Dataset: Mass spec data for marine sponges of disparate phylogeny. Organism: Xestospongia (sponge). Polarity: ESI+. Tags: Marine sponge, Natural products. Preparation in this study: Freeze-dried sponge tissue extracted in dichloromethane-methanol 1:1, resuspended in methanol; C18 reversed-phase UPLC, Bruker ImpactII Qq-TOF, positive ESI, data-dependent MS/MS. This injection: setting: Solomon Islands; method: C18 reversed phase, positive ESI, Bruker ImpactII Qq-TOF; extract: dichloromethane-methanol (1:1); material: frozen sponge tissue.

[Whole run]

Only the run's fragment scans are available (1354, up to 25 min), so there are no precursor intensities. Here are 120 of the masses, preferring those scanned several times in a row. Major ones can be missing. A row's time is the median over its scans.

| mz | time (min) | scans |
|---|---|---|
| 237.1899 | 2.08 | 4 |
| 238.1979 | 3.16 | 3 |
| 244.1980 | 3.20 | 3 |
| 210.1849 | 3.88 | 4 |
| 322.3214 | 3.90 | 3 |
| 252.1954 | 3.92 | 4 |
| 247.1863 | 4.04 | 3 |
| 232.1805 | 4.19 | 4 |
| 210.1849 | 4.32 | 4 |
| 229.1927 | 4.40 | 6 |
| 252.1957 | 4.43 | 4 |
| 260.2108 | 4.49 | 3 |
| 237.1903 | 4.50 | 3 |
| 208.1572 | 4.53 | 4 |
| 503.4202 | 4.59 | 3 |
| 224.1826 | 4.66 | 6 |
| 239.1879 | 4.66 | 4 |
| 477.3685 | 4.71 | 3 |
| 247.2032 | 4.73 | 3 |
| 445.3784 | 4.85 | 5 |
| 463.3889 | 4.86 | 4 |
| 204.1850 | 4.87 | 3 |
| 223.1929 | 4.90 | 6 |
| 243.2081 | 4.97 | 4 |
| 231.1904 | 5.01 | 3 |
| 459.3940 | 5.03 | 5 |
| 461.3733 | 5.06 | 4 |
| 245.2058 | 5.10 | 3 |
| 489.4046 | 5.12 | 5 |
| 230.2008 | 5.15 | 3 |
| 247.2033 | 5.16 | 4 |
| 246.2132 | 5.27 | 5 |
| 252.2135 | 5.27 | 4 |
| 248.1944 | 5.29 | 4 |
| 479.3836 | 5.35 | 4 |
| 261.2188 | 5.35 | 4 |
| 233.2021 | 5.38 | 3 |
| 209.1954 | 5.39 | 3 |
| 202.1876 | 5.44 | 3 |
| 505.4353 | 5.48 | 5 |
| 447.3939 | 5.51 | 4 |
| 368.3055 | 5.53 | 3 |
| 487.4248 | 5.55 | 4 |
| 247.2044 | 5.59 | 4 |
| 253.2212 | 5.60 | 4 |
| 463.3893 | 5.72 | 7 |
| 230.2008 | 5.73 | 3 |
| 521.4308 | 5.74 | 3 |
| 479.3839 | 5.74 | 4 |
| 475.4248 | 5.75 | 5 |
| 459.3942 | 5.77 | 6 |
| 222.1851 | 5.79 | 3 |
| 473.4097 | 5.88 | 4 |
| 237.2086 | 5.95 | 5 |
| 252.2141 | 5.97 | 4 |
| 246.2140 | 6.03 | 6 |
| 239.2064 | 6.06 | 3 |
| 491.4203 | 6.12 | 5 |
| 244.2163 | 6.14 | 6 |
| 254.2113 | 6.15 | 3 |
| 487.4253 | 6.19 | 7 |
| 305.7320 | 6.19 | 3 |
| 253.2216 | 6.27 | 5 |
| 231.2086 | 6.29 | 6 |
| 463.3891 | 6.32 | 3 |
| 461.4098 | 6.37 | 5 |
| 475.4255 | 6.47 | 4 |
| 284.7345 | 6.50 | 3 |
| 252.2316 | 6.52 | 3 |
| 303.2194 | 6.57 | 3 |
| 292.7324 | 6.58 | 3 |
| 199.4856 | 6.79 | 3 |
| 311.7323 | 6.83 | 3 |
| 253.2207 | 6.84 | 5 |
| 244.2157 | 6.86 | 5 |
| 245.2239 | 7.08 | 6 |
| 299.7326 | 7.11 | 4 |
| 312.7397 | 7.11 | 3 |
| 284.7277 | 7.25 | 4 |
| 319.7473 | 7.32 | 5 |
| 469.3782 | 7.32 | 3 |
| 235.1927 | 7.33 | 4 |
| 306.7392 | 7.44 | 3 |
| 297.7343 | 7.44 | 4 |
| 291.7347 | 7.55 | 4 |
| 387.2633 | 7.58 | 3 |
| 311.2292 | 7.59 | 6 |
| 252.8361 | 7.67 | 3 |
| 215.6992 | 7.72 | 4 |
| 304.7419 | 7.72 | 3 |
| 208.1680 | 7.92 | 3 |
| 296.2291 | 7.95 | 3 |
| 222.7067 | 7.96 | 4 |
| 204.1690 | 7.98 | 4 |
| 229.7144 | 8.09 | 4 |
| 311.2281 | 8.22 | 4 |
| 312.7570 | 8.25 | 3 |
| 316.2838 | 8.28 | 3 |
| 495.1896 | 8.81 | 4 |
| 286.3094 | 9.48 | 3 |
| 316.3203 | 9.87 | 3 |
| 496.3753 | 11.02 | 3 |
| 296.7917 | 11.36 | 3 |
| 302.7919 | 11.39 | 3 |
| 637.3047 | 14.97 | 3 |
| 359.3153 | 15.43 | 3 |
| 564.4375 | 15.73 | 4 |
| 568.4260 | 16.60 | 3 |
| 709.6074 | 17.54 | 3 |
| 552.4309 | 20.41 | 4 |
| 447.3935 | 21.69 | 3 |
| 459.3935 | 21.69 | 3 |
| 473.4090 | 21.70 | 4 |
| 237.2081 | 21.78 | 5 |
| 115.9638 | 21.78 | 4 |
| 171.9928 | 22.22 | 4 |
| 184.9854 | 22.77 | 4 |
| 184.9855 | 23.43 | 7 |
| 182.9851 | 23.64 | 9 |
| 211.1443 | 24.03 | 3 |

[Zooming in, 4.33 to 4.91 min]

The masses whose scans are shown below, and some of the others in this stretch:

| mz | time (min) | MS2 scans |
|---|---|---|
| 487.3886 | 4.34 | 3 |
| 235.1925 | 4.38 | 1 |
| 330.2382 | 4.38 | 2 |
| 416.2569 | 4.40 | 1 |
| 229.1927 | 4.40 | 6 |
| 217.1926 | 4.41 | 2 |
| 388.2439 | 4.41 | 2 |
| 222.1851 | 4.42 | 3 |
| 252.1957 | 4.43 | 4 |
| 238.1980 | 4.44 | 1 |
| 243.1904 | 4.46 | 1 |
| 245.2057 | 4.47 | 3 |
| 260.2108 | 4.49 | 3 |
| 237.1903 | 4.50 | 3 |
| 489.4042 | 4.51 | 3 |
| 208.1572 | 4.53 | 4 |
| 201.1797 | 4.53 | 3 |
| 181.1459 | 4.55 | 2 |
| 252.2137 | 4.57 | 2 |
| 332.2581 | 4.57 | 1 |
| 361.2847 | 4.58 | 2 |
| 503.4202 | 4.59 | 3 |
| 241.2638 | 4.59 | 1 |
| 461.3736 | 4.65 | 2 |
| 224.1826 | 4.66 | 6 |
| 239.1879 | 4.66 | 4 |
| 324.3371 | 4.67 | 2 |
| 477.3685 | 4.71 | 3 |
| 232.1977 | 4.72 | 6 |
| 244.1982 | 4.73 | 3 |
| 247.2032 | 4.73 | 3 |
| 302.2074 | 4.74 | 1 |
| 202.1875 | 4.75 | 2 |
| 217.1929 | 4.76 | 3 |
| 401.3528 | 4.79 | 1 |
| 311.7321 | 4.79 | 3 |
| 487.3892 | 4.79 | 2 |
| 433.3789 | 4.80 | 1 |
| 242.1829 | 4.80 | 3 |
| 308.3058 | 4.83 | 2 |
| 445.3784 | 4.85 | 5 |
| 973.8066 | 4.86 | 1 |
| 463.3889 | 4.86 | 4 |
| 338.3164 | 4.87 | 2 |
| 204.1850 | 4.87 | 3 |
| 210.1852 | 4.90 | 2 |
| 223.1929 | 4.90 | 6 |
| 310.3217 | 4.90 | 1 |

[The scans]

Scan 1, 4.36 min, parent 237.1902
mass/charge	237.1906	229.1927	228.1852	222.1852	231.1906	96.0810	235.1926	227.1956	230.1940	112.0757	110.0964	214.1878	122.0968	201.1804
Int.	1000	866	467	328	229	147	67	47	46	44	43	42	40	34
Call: No annotation.

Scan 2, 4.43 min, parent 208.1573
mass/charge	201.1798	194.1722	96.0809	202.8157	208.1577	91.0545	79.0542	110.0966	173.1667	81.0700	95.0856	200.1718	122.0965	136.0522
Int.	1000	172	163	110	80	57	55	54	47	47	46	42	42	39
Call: Unassigned.

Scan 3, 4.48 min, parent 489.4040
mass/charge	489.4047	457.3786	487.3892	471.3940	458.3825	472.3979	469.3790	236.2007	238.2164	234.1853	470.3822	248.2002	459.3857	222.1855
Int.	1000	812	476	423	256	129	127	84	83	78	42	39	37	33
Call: Likely formula C30H52N2O3 ([M+H]+, ion C30H53N2O3+).
Fragment ions: 489.4047 = C30H53N2O3+ (precursor); 471.3940 = C30H51N2O2+ loss of H2O; 457.3786 = C29H49N2O2+ loss of CH4O; 248.2002 = C16H26NO+; 238.2164 = C15H28NO+; 236.2007 = C15H26NO+; 234.1853 = C15H24NO+; 222.1855 = C14H24NO+

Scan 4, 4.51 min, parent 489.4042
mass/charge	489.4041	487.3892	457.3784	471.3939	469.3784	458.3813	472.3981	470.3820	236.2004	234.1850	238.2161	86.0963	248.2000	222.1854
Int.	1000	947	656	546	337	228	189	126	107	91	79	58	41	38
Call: Likely formula C30H52N2O3 ([M+H]+, ion C30H53N2O3+).

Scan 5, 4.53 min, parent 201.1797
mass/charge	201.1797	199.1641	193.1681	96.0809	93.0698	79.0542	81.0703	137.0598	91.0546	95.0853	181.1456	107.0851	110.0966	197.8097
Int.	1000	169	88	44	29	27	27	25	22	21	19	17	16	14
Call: Unknown.

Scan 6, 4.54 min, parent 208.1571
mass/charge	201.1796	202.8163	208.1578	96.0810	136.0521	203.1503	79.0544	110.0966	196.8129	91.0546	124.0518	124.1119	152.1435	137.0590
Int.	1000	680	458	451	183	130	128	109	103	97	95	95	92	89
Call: Small ions: 152.1435 C10H18N+.

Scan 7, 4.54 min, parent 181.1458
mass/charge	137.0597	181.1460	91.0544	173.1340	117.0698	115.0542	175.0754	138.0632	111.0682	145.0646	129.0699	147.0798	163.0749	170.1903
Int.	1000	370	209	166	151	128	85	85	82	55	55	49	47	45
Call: Unknown.

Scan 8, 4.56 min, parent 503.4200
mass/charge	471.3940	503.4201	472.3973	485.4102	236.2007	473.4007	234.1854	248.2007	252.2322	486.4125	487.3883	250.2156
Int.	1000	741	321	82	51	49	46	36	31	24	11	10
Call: Likely formula C31H54N2O3 ([M+H]+, ion C31H55N2O3+).
Fragment ions: 503.4201 = C31H55N2O3+ (precursor); 485.4102 = C31H53N2O2+ loss of H2O; 471.3940 = C30H51N2O2+ loss of CH4O; 236.2007 = C15H26NO+; 234.1854 = C15H24NO+

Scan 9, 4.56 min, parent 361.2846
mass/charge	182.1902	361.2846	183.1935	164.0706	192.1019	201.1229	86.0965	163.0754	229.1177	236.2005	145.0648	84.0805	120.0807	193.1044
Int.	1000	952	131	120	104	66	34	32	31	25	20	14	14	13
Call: Ranked ion formulas (unconfirmed): C22H37N2O2+ 0.62. Top candidate: [M+H]+ of C22H36N2O2. Under C22H37N2O2+: fragments: 192.1019 C11H14NO2+, 182.1902 C12H24N+, 164.0706 C9H10NO2+.

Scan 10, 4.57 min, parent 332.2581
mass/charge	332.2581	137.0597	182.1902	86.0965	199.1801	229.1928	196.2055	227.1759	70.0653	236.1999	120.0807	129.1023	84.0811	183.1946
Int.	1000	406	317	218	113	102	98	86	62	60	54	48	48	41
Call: Ion formula probably C21H34NO2+.
Fragment ions: 332.2581 = C21H34NO2+ (precursor); 236.1999 = C15H26NO+ loss of C6H8O; 196.2055 = C13H26N+; 182.1902 = C12H24N+; 137.0597 = C8H9O2+; 120.0807 = C8H10N+; 86.0965 = C5H12N+; 84.0811 = C5H10N+; 70.0653 = C4H8N+

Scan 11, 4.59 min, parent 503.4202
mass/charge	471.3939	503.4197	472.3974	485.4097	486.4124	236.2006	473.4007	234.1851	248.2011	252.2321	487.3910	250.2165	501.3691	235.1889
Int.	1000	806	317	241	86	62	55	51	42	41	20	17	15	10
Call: Likely formula C31H54N2O3 ([M+H]+, ion C31H55N2O3+).
Fragment ions: 503.4197 = C31H55N2O3+ (precursor); 485.4097 = C31H53N2O2+ loss of H2O; 471.3939 = C30H51N2O2+ loss of CH4O; 252.2321 = C16H30NO+; 248.2011 = C16H26NO+; 236.2006 = C15H26NO+; 234.1851 = C15H24NO+

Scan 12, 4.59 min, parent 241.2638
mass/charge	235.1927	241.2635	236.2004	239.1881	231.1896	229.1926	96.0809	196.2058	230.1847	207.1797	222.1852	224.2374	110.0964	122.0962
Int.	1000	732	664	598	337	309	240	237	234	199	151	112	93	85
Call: Precursor loses NH3 to 224.2374, C2H7N to 196.2058.

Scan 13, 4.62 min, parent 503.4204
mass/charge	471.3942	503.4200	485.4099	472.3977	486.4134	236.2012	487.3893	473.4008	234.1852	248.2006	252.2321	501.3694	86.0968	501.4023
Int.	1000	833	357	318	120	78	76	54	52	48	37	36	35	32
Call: Likely formula C31H54N2O3 ([M+H]+, ion C31H55N2O3+).
Fragment ions: 503.4200 = C31H55N2O3+ (precursor); 487.3893 = C30H51N2O3+ loss of CH4; 485.4099 = C31H53N2O2+ loss of H2O; 471.3942 = C30H51N2O2+ loss of CH4O; 248.2006 = C16H26NO+; 236.2012 = C15H26NO+; 234.1852 = C15H24NO+

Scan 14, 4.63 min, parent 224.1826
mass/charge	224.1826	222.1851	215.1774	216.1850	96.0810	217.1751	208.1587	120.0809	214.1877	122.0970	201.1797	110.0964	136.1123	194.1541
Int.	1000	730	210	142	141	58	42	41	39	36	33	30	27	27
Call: No confident match or formula.

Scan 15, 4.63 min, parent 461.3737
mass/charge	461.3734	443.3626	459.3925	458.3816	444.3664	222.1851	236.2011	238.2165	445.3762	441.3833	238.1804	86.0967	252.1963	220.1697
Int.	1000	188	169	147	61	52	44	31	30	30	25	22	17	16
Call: Likely formula C28H48N2O3 ([M+H]+, ion C28H49N2O3+).

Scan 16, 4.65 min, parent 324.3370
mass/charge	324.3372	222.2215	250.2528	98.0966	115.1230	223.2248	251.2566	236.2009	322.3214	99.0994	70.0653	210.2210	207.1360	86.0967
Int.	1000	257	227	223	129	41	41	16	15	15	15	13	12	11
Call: Likely formula C20H41N3 ([M+H]+, ion C20H42N3+).
Structure candidates for C20H41N3 [M+H]+, most likely first: NCCCNCCCN1CCCCC=CCCCCCCCC1: 0.43; other: 0.57
Fragment ions: 324.3372 = C20H42N3+ (precursor); 250.2528 = C17H32N+ loss of C3H10N2; 222.2215 = C15H28N+; 210.2210 = C14H28N+; 115.1230 = C6H15N2+; 98.0966 = C6H12N+; 86.0967 = C5H12N+; 70.0653 = C4H8N+

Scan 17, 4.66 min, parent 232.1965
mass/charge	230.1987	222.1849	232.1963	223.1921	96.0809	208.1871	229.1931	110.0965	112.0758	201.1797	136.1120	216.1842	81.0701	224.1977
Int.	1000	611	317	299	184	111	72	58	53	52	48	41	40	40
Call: Not annotated.

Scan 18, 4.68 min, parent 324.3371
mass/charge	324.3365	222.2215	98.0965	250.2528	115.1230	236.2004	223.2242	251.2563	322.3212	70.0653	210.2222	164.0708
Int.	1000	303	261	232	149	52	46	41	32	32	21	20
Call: Likely formula C20H41N3 ([M+H]+, ion C20H42N3+).
Structure candidates for C20H41N3 [M+H]+, most likely first: NCCCNCCCN1CCCCC=CCCCCCCCC1: 0.43; other: 0.57
Fragment ions: 324.3365 = C20H42N3+ (precursor); 250.2528 = C17H32N+ loss of C3H10N2; 222.2215 = C15H28N+; 210.2222 = C14H28N+; 115.1230 = C6H15N2+; 98.0965 = C6H12N+; 70.0653 = C4H8N+

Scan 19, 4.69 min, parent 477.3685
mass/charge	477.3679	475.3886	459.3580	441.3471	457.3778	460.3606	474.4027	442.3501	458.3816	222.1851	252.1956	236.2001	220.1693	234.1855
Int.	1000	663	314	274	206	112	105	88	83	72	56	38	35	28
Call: Likely formula C28H48N2O4 ([M+H]+, ion C28H49N2O4+).

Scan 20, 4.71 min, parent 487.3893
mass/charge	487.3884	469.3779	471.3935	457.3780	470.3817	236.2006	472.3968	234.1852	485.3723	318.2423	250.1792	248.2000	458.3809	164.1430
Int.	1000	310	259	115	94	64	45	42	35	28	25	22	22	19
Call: Likely formula C30H50N2O3 ([M+H]+, ion C30H51N2O3+).
Fragment ions: 487.3884 = C30H51N2O3+ (precursor); 469.3779 = C30H49N2O2+ loss of H2O; 457.3780 = C29H49N2O2+ loss of CH2O; 318.2423 = C20H32NO2+; 250.1792 = C15H24NO2+; 248.2000 = C16H26NO+; 236.2006 = C15H26NO+; 234.1852 = C15H24NO+; 164.1430 = C11H18N+

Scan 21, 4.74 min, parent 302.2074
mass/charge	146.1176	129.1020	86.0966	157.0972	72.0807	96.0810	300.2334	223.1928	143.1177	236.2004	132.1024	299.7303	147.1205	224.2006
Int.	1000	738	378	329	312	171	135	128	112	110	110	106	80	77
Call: Likely formula C14H27N3O4 ([M+H]+, ion C14H28N3O4+).
Fragment ions: 157.0972 = C7H13N2O2+; 146.1176 = C7H16NO2+; 143.1177 = C7H15N2O+; 132.1024 = C6H14NO2+; 129.1020 = C6H13N2O+; 96.0810 = C6H10N+; 86.0966 = C5H12N+; 72.0807 = C4H10N+

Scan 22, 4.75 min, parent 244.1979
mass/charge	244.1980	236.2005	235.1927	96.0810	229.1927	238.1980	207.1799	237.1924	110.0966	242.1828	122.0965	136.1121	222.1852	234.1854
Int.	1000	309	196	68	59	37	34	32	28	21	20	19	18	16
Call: Not annotated.

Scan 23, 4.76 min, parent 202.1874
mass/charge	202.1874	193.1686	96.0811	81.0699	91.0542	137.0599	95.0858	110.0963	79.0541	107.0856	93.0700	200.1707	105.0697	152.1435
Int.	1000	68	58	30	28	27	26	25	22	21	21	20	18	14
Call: Unknown.

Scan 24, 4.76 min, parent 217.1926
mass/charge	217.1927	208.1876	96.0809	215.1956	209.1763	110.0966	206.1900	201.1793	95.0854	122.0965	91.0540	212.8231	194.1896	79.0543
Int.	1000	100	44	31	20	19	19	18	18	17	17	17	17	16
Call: Small ions: 95.0854 C7H11+.

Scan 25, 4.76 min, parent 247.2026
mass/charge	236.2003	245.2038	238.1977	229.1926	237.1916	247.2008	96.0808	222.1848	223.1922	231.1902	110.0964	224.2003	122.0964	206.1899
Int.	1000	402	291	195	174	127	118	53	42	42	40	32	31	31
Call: Precursor loses H2O to 229.1926.

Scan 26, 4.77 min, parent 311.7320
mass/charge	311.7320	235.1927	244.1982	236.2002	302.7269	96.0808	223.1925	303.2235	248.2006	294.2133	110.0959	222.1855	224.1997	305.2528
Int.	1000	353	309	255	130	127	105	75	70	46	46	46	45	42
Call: Small ions: 110.0959 C7H12N+, 96.0808 C6H10N+.

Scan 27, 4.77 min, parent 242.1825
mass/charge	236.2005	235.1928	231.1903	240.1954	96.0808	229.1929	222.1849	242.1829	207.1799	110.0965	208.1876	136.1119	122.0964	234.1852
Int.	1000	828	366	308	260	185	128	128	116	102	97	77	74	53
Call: No confident match or formula.

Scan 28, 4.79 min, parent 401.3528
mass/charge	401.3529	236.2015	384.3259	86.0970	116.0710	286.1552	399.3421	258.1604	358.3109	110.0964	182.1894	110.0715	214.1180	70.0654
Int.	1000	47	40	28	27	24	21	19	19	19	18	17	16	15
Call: Ion formula probably C26H45N2O+.
Fragment ions: 401.3529 = C26H45N2O+ (precursor); 384.3259 = C26H42NO+ loss of NH3; 358.3109 = C24H40NO+ loss of C2H5N; 236.2015 = C15H26NO+; 182.1894 = C12H24N+; 110.0964 = C7H12N+; 86.0970 = C5H12N+; 70.0654 = C4H8N+

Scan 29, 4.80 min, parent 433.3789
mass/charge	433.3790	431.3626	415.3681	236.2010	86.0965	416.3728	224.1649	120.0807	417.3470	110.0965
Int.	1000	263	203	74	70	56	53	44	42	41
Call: Ion formula C27H49N2O2+; adduct and structure open.
Structure candidates for C27H48N2O2 [M+H]+, most likely first: C1CCCC2CCCN3CCC(CCCCCC4CCCN5CCC(CC1)OC45)OC23: 0.13; CC1CN2CCCC3CCCCC4CCN5CCCC(CCCCCCC1OC32)C5O4 (in silico): 0.08; other: 0.79
Fragment ions: 433.3790 = C27H49N2O2+ (precursor); 417.3470 = C26H45N2O2+ loss of CH4; 415.3681 = C27H47N2O+ loss of H2O; 236.2010 = C15H26NO+; 224.1649 = C13H22NO2+; 120.0807 = C8H10N+; 110.0965 = C7H12N+; 86.0965 = C5H12N+

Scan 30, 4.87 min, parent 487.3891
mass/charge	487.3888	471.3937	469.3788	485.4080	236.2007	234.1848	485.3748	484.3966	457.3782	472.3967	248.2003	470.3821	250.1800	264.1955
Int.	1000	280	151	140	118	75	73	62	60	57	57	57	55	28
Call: Likely formula C30H50N2O3 ([M+H]+, ion C30H51N2O3+).

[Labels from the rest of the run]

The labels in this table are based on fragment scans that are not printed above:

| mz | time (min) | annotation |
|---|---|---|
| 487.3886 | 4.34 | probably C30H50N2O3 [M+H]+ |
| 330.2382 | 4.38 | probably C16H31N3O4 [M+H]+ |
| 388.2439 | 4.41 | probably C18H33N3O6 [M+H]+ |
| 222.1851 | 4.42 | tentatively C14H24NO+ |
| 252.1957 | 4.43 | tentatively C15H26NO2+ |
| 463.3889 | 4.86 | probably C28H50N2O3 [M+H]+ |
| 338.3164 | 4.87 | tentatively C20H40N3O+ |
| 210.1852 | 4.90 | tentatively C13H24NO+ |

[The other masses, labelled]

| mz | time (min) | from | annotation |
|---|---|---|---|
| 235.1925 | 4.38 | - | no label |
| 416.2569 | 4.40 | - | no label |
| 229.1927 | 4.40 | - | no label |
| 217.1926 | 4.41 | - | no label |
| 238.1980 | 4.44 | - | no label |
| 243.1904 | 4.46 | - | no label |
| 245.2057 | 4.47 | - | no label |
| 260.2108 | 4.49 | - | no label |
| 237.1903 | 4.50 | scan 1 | no label |
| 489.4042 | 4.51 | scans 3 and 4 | probably C30H52N2O3 [M+H]+ |
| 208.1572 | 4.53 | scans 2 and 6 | no label |
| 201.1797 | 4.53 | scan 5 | no label |
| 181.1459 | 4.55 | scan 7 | no label |
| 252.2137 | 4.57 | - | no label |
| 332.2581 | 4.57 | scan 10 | tentatively C21H34NO2+ |
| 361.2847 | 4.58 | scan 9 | no label |
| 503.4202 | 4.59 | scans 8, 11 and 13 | probably C31H54N2O3 [M+H]+ |
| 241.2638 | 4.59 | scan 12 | no label |
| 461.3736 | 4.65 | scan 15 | probably C28H48N2O3 [M+H]+ |
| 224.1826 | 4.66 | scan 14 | no label |
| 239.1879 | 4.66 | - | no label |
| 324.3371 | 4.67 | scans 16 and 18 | probably C20H41N3 [M+H]+ |
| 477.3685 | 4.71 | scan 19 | probably C28H48N2O4 [M+H]+ |
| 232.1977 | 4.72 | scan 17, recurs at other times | no label (perhaps background, or a peak's tail) |
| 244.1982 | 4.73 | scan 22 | no label |
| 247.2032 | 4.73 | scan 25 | no label |
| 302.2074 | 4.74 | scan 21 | probably C14H27N3O4 [M+H]+ |
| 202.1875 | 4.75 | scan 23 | no label |
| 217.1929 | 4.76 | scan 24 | no label |
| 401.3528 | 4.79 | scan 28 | tentatively C26H45N2O+ |
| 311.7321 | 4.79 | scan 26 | no label |
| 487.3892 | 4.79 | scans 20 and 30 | probably C30H50N2O3 [M+H]+ |
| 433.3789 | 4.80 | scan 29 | C27H49N2O2+ |
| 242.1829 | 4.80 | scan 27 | no label |
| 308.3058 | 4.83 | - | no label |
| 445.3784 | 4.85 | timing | probably [M+H-H2O]+ of the molecule that gives 463.3889 (C28H50N2O3) |
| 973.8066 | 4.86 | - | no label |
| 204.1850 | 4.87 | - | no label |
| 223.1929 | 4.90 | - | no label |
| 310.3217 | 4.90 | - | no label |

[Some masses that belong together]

- At 4.86 min, 2 masses probably come from one molecule, C28H50N2O3: 463.3889 [M+H]+ and 445.3784 [M+H-H2O]+.